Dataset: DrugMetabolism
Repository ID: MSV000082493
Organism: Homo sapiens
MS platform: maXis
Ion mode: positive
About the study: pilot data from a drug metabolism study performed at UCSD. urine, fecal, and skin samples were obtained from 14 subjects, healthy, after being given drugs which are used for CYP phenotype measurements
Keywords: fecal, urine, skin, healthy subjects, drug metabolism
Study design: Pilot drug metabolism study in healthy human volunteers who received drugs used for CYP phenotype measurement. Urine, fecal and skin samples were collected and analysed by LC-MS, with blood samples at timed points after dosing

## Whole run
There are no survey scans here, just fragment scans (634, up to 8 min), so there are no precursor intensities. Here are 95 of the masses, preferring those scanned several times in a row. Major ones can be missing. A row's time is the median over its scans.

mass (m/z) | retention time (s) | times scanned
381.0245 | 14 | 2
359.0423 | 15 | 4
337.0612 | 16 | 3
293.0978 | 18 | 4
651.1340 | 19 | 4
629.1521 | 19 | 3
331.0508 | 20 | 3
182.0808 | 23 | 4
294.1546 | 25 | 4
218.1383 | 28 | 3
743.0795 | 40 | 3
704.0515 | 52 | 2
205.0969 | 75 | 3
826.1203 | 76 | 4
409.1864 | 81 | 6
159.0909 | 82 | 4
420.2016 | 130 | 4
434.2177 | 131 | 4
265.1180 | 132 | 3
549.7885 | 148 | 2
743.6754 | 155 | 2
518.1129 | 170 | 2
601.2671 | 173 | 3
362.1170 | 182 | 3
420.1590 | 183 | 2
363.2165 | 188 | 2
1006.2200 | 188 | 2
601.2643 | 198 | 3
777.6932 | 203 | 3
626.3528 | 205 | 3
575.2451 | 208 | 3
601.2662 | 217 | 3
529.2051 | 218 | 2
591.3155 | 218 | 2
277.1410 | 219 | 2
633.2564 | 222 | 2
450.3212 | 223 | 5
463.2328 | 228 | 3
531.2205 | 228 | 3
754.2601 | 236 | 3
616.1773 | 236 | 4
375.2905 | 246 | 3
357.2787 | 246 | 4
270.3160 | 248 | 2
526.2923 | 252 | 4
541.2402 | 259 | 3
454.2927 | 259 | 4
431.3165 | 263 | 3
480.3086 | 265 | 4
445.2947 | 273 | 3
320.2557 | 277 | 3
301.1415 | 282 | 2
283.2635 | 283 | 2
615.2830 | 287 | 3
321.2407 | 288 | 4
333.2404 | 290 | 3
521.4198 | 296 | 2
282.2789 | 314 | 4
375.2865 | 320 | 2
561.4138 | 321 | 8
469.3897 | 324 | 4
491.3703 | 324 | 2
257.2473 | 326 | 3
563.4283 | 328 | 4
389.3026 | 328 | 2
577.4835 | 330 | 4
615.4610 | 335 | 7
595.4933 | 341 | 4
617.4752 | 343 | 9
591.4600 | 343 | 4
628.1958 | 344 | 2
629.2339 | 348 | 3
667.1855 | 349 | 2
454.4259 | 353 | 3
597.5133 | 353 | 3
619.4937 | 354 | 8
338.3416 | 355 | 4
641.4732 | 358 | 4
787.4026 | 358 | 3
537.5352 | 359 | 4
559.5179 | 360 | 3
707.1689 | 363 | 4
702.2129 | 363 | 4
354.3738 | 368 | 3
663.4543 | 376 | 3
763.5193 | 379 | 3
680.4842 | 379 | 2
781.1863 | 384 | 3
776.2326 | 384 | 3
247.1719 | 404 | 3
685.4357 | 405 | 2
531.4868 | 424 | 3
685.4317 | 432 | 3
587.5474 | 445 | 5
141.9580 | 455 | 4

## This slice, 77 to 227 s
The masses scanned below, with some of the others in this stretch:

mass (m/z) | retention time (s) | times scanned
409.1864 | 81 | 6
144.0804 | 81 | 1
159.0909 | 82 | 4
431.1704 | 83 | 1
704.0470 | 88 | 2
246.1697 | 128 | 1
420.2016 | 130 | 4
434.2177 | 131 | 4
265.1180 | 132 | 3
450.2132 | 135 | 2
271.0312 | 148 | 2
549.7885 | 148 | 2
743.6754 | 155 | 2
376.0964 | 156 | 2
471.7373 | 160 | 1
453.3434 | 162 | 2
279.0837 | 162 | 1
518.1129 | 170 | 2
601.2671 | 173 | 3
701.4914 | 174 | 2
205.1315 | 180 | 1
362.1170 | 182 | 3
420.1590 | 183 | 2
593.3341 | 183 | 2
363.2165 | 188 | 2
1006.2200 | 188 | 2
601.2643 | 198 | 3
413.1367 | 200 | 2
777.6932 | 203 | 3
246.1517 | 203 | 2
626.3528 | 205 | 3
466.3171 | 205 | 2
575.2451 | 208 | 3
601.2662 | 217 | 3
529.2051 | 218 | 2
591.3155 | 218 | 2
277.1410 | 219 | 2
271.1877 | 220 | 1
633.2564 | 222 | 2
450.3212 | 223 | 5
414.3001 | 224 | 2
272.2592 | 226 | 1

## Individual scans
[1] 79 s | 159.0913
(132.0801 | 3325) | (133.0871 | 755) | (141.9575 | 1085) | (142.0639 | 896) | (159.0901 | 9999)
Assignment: C10H11N2+; most likely C10H10N2 as [M+H]+. No structure assigned. Confidence 0.90.
Peak formulas, by exact mass: m/z 159.0901 precursor; m/z 142.0639 C10H8N+ (loss of NH3); m/z 132.0801 C9H10N+ (loss of HCN)
Chance of each structure for C10H10N2 [M+H]+: 7-methyl-4-methylidene-3H-quinazoline, C=C1NC=Nc2cc(C)ccc21, p=0.24; 4-(4-methyl-2-pyridinyl)but-3-enenitrile, Cc1ccnc(C=CCC#N)c1, p=0.14; naphthalene-2,7-diamine, Nc1ccc2ccc(N)cc2c1, p=0.08; other, p=0.54

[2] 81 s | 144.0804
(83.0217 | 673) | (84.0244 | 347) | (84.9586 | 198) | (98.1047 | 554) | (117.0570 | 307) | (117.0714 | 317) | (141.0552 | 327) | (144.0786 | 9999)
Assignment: Tentative composition C10H10N+. This spectrum alone may not be enough to confirm it.

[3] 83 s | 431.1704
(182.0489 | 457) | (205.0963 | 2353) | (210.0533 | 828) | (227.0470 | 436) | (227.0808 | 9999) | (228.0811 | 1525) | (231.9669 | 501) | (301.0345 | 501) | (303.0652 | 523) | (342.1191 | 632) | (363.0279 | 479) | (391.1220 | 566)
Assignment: Ion formula C22H24N4NaO4+; adduct and structure open. Confidence 0.98.
Peak formulas, by exact mass: m/z 303.0652 C19H11O4+; m/z 228.0811 C17H10N+

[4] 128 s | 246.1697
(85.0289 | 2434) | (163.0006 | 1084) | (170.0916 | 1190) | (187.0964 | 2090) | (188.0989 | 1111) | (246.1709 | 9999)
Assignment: Ion formula C12H24NO4+; adduct and structure open. Confidence 0.97.
Peak formulas, by exact mass: m/z 246.1709 precursor; m/z 187.0964 C9H15O4+ (loss of C3H9N); m/z 85.0289 C4H5O2+

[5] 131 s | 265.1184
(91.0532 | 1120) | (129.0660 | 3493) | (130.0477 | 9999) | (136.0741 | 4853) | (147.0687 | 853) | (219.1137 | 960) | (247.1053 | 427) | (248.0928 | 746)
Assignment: C13H17N2O4+; most likely C13H16N2O4 as [M+H]+. No structure assigned. Confidence 0.72.
Peak formulas, by exact mass: m/z 248.0928 C13H14NO4+ (loss of NH3); m/z 247.1053 C13H15N2O3+ (loss of H2O); m/z 219.1137 C12H15N2O2+ (loss of CH2O2); m/z 136.0741 C8H10NO+; m/z 130.0477 C5H8NO3+; m/z 129.0660 C5H9N2O2+; m/z 91.0532 C7H7+
Chance of each structure for C13H16N2O4 [M+H]+: Phenylacetylglutamine, NC(=O)CCC(NC(=O)Cc1ccccc1)C(=O)O, p=0.17; other, p=0.83

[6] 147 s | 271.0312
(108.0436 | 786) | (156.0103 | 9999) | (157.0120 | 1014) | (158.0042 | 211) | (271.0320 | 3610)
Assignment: Best structure, with high confidence: sulfamethizole, Cc1nnc(NS(=O)(=O)c2ccc(N)cc2)s1 (C9H10N4O2S2, [M+H]+). Confidence 0.93. Likely class: Benzene and substituted derivatives.
Peak formulas, by exact mass: m/z 271.0320 precursor; m/z 156.0103 C6H6NO2S+; m/z 108.0436 C6H6NO+
Chance of each structure for C9H10N4O2S2 [M+H]+: sulfamethizole, Cc1nnc(NS(=O)(=O)c2ccc(N)cc2)s1, p=0.93; other, p=0.07

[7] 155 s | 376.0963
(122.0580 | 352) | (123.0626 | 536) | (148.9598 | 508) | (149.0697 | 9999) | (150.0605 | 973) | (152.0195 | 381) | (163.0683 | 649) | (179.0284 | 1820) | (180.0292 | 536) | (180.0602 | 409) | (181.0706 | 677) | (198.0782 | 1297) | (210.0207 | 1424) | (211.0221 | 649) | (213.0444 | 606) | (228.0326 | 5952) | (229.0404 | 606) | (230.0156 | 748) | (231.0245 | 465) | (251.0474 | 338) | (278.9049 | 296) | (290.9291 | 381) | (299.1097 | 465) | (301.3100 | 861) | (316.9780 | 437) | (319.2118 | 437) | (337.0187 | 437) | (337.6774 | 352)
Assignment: C17H17N3O5S, [M+H]+: c1(CS(=O)c2nc3cc(OC)ccc3[nH]2)ncc(C(=O)O)c(OC)c1C or an isomer (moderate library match).
Peak formulas, by exact mass: m/z 228.0326 C9H10NO4S+; m/z 210.0207 C9H8NO3S+; m/z 180.0602 C4H10N3O5+; m/z 179.0284 C8H7N2OS+; m/z 149.0697 C8H9N2O+

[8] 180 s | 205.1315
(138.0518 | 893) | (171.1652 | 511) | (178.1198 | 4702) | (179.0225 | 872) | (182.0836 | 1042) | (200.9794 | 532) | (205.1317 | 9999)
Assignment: Ion formula C10H18N2NaO+; adduct and structure open. A better scan would help confirm this. Confidence 0.91.
Peak formulas, by exact mass: m/z 205.1317 precursor; m/z 178.1198 C9H17NNaO+ (loss of HCN)

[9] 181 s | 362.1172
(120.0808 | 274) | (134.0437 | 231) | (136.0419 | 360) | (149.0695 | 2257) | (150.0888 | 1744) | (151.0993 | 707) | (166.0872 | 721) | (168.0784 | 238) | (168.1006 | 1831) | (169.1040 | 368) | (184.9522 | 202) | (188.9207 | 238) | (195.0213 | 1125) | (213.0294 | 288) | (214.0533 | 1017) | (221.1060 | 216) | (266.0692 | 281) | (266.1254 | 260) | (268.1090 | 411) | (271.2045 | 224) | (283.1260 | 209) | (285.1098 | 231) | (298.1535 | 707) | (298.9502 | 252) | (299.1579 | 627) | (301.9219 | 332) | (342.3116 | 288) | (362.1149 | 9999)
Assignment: Best structure, with high confidence: Omeprazole sulfone, COc1ccc2nc(S(=O)(=O)Cc3ncc(C)c(OC)c3C)[nH]c2c1 (C17H19N3O4S, [M+H]+). Confidence 0.90. Likely class: Benzimidazoles.
Peak formulas, by exact mass: m/z 362.1149 precursor; m/z 298.1535 C17H20N3O2+ (loss of O2S); m/z 221.1060 C15H13N2+; m/z 214.0533 C9H12NO3S+; m/z 168.1006 C9H14NO2+; m/z 149.0695 C8H9N2O+; m/z 136.0419 C4H10NO2S+; m/z 134.0437 C4H8NO4+; m/z 120.0808 C8H10N+
Chance of each structure for C17H19N3O4S [M+H]+: Omeprazole sulfone, COc1ccc2nc(S(=O)(=O)Cc3ncc(C)c(OC)c3C)[nH]c2c1, p=0.90; other, p=0.10

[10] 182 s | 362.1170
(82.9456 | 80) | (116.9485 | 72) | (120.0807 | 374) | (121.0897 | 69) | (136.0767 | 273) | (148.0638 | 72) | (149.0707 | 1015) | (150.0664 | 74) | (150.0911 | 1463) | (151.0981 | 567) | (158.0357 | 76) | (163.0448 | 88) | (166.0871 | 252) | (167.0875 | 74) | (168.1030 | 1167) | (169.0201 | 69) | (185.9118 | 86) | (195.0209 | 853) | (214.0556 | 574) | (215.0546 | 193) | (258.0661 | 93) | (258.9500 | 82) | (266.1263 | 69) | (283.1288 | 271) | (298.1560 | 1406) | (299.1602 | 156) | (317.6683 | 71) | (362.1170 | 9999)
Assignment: Best structure, with high confidence: Omeprazole sulfone, COc1ccc2nc(S(=O)(=O)Cc3ncc(C)c(OC)c3C)[nH]c2c1 (C17H19N3O4S, [M+H]+). Confidence 0.93. Likely class: Benzimidazoles.
Peak formulas, by exact mass: m/z 362.1170 precursor; m/z 298.1560 C17H20N3O2+ (loss of O2S); m/z 266.1263 C16H16N3O+ (loss of CH4O3S); m/z 167.0875 C10H15S+; m/z 150.0911 C9H12NO+; m/z 150.0664 C7H8N3O+; m/z 149.0707 C8H9N2O+; m/z 136.0767 C8H10NO+; m/z 120.0807 C8H10N+
Chance of each structure for C17H19N3O4S [M+H]+: Omeprazole sulfone, COc1ccc2nc(S(=O)(=O)Cc3ncc(C)c(OC)c3C)[nH]c2c1, p=0.93; other, p=0.07

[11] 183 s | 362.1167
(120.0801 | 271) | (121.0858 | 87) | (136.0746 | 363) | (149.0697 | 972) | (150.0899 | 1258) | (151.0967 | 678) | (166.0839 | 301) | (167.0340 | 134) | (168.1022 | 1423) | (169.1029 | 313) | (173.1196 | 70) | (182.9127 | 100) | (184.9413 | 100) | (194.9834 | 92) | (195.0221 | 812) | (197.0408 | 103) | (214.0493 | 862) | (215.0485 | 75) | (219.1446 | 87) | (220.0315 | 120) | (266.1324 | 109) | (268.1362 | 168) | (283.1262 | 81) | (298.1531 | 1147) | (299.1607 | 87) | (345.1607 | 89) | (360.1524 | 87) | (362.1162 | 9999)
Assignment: Best structure, with high confidence: Omeprazole sulfone, COc1ccc2nc(S(=O)(=O)Cc3ncc(C)c(OC)c3C)[nH]c2c1 (C17H19N3O4S, [M+H]+). Confidence 0.93. Likely class: Benzimidazoles.
Peak formulas, by exact mass: m/z 362.1162 precursor; m/z 298.1531 C17H20N3O2+ (loss of O2S); m/z 214.0493 C12H8NO3+; m/z 197.0408 C13H9S+; m/z 168.1022 C9H14NO2+; m/z 167.0340 C8H7O4+; m/z 166.0839 C9H12NO2+; m/z 150.0899 C9H12NO+; m/z 149.0697 C8H9N2O+; m/z 136.0746 C8H10NO+; m/z 120.0801 C8H10N+
Chance of each structure for C17H19N3O4S [M+H]+: Omeprazole sulfone, COc1ccc2nc(S(=O)(=O)Cc3ncc(C)c(OC)c3C)[nH]c2c1, p=0.93; other, p=0.07

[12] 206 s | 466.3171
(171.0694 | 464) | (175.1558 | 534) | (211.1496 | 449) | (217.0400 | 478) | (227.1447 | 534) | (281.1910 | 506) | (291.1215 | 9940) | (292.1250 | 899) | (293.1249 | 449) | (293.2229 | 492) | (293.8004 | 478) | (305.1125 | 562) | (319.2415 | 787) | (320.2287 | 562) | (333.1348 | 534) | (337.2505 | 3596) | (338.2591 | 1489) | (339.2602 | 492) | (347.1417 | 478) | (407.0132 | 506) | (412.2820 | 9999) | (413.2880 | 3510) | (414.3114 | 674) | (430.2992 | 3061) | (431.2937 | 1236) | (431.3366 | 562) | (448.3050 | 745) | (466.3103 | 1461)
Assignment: C26H44NO6+; most likely C26H43NO6 as [M+H]+. No structure assigned. Confidence 0.94. Likely class: Steroids and steroid derivatives.
Peak formulas, by exact mass: m/z 466.3103 precursor; m/z 448.3050 C26H42NO5+ (loss of H2O); m/z 412.2820 C26H38NO3+ (loss of 3 H2O); m/z 337.2505 C24H33O+; m/z 319.2415 C24H31+
Chance of each structure for C26H43NO6 [M+H]+: glycocholic acid, CC(CCC(=O)NCC(=O)O)C1CCC2C3C(O)CC4CC(O)CCC4(C)C3CC(O)C12C, p=0.10; glycohyocholic acid, CC(CCC(=O)NCC(=O)O)C1CCC2C3C(O)C(O)C4CC(O)CCC4(C)C3CCC12C, p=0.07; CC(CCC(=O)NCC(=O)O)C1CCC2C3(O)CCC4CC(O)CCC4(C)C3CC(O)C12C, p=0.05; other, p=0.78

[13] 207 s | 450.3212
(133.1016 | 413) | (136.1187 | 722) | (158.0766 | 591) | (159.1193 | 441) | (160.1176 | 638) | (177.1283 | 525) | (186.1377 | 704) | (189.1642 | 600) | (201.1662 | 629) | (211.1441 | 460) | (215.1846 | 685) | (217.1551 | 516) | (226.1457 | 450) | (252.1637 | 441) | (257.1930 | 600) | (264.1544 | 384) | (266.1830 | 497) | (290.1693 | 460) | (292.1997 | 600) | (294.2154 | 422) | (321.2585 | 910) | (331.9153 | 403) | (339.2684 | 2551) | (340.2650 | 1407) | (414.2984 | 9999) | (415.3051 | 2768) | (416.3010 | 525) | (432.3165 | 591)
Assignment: [M+H]+ of C26H43NO5. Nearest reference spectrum Glycoursodeoxycholic acid, O=C(O)CNC(=O)CCC(C)C1CCC2C3C(O)CC4CC(O)CCC4(C)C3CCC12C; the fit is partial, so an isomer is as likely. The isomer glycodeoxycholic acid (CC(CCC(=O)NCC(=O)O)C1CCC2C3CCC4CC(O)CCC4(C)C3CC(O)C12C) fits about as well. Compound class: Steroids and steroid derivatives.
Peak formulas, by exact mass: m/z 414.2984 C26H40NO3+ (loss of 2 H2O); m/z 339.2684 C24H35O+; m/z 321.2585 C24H33+; m/z 189.1642 C14H21+; m/z 177.1283 C12H17O+

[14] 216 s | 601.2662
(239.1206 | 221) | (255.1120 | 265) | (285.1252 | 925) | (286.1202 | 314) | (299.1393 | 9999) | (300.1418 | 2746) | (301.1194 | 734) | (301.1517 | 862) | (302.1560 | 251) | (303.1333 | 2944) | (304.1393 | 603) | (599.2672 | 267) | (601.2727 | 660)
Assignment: Ion formula C33H37N4O7+; adduct and structure open. Confidence 0.95. Likely class: Tetrapyrroles and derivatives.
Peak formulas, by exact mass: m/z 303.1333 C16H19N2O4+; m/z 285.1252 C21H17O+

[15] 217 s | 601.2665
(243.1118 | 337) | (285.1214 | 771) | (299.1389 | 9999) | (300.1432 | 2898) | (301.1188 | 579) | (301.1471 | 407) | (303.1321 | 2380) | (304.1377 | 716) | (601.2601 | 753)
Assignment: Ion formula C33H37N4O7+; adduct and structure open. Confidence 0.95. Likely class: Tetrapyrroles and derivatives.
Peak formulas, by exact mass: m/z 303.1321 C16H19N2O4+; m/z 285.1214 C16H17N2O3+

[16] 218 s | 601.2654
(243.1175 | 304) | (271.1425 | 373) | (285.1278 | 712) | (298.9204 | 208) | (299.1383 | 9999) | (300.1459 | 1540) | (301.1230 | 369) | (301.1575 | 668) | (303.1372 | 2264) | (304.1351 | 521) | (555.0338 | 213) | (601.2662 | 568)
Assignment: Ion formula C33H37N4O7+; adduct and structure open. Confidence 0.95. Likely class: Tetrapyrroles and derivatives.
Peak formulas, by exact mass: m/z 601.2662 precursor; m/z 303.1372 C21H19O2+; m/z 301.1575 C22H21O+; m/z 299.1383 C17H19N2O3+; m/z 285.1278 C21H17O+

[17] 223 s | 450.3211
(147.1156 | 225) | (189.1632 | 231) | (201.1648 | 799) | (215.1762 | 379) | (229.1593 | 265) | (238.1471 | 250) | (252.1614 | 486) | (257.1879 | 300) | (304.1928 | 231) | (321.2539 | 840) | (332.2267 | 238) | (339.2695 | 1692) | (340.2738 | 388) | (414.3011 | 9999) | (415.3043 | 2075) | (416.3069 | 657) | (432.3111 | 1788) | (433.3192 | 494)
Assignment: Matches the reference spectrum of Glycoursodeoxycholic acid. Formula C26H43NO5, ion [M+H]+, structure CC(CCC(=O)NCC(=O)O)C1CCC2C3C(O)CC4CC(O)CCC4(C)C3CCC12C. Could also be Glycohyodeoxycholic acid (CC(CCC(=O)NCC(=O)O)C1CCC2C3CC(O)C4CC(O)CCC4(C)C3CCC12C). (Lipids and lipid-like molecules > Steroids and steroid derivatives).
Peak formulas, by exact mass: m/z 432.3111 C26H42NO4+ (loss of H2O); m/z 414.3011 C26H40NO3+ (loss of 2 H2O); m/z 339.2695 C24H35O+; m/z 321.2539 C24H33+; m/z 257.1879 C18H25O+; m/z 229.1593 C16H21O+; m/z 215.1762 C16H23+; m/z 201.1648 C15H21+; m/z 189.1632 C14H21+; m/z 147.1156 C11H15+

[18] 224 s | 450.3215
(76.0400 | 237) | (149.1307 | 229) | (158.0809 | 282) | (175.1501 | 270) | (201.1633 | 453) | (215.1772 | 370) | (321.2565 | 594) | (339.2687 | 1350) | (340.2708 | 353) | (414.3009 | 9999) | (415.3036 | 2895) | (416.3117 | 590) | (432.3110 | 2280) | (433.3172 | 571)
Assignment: [M+H]+, C26H43NO5, CC(CCC(=O)NCC(=O)O)C1CCC2C3C(O)CC4CC(O)CCC4(C)C3CCC12C, Glycoursodeoxycholic acid [level 2] The isomer Glycohyodeoxycholic acid (CC(CCC(=O)NCC(=O)O)C1CCC2C3CC(O)C4CC(O)CCC4(C)C3CCC12C) fits about as well. Class: Steroids and steroid derivatives.
Peak formulas, by exact mass: m/z 432.3110 C26H42NO4+ (loss of H2O); m/z 414.3009 C26H40NO3+ (loss of 2 H2O); m/z 339.2687 C24H35O+; m/z 321.2565 C24H33+; m/z 215.1772 C16H23+; m/z 201.1633 C15H21+; m/z 158.0809 C7H12NO3+

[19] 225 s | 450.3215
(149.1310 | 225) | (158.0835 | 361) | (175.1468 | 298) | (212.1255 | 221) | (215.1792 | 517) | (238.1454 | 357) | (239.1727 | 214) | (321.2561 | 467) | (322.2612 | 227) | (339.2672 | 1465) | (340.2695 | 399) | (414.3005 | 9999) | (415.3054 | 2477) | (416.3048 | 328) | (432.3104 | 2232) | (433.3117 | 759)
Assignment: Level 2: Glycoursodeoxycholic acid | C26H43NO5 | [M+H]+ | CC(CCC(=O)NCC(=O)O)C1CCC2C3C(O)CC4CC(O)CCC4(C)C3CCC12C Alternative with the same formula: Glycohyodeoxycholic acid (CC(CCC(=O)NCC(=O)O)C1CCC2C3CC(O)C4CC(O)CCC4(C)C3CCC12C). Compound class: Lipids and lipid-like molecules / Steroids and steroid derivatives.
Peak formulas, by exact mass: m/z 432.3104 C26H42NO4+ (loss of H2O); m/z 414.3005 C26H40NO3+ (loss of 2 H2O); m/z 339.2672 C24H35O+; m/z 321.2561 C24H33+; m/z 215.1792 C16H23+; m/z 212.1255 C11H18NO3+; m/z 175.1468 C13H19+

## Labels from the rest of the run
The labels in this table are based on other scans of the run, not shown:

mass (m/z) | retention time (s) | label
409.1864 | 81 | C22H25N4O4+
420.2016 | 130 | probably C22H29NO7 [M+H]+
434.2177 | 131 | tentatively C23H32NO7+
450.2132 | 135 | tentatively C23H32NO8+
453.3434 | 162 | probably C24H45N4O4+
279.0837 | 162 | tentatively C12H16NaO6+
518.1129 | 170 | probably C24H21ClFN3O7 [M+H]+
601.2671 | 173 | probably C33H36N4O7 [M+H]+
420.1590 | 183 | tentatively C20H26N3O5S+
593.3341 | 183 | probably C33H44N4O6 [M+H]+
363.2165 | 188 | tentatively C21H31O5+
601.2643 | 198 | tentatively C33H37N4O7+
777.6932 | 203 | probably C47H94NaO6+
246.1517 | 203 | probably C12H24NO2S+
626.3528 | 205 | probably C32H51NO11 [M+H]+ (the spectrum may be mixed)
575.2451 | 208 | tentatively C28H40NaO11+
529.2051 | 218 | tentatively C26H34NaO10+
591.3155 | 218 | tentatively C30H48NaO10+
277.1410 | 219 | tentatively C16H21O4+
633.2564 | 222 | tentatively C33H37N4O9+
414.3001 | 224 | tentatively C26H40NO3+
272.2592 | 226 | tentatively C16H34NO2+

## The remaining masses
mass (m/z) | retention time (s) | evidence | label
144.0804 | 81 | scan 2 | tentatively C10H10N+
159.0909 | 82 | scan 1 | probably C10H10N2 [M+H]+
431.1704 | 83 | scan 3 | C22H24N4NaO4+
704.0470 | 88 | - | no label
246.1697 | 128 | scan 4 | C12H24NO4+
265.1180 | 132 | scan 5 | probably C13H16N2O4 [M+H]+
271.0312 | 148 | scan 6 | sulfamethizole, C9H10N4O2S2 [M+H]+, often an added standard
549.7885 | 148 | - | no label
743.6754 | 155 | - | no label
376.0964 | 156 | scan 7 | tentatively COc1ccc2[nH]c(S(=O)Cc3ncc(C(=O)O)c(OC)c3C)nc2c1 or an isomer, C17H17N3O5S [M+H]+
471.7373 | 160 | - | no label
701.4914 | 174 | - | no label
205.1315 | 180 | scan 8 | probably C10H18N2NaO+
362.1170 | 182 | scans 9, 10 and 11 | Omeprazole sulfone, C17H19N3O4S [M+H]+
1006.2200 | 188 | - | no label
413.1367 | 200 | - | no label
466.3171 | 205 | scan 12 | probably C26H43NO6 [M+H]+
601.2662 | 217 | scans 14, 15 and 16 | C33H37N4O7+
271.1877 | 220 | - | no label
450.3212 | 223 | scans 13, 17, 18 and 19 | putatively Glycoursodeoxycholic acid or an isomer, C26H43NO5 [M+H]+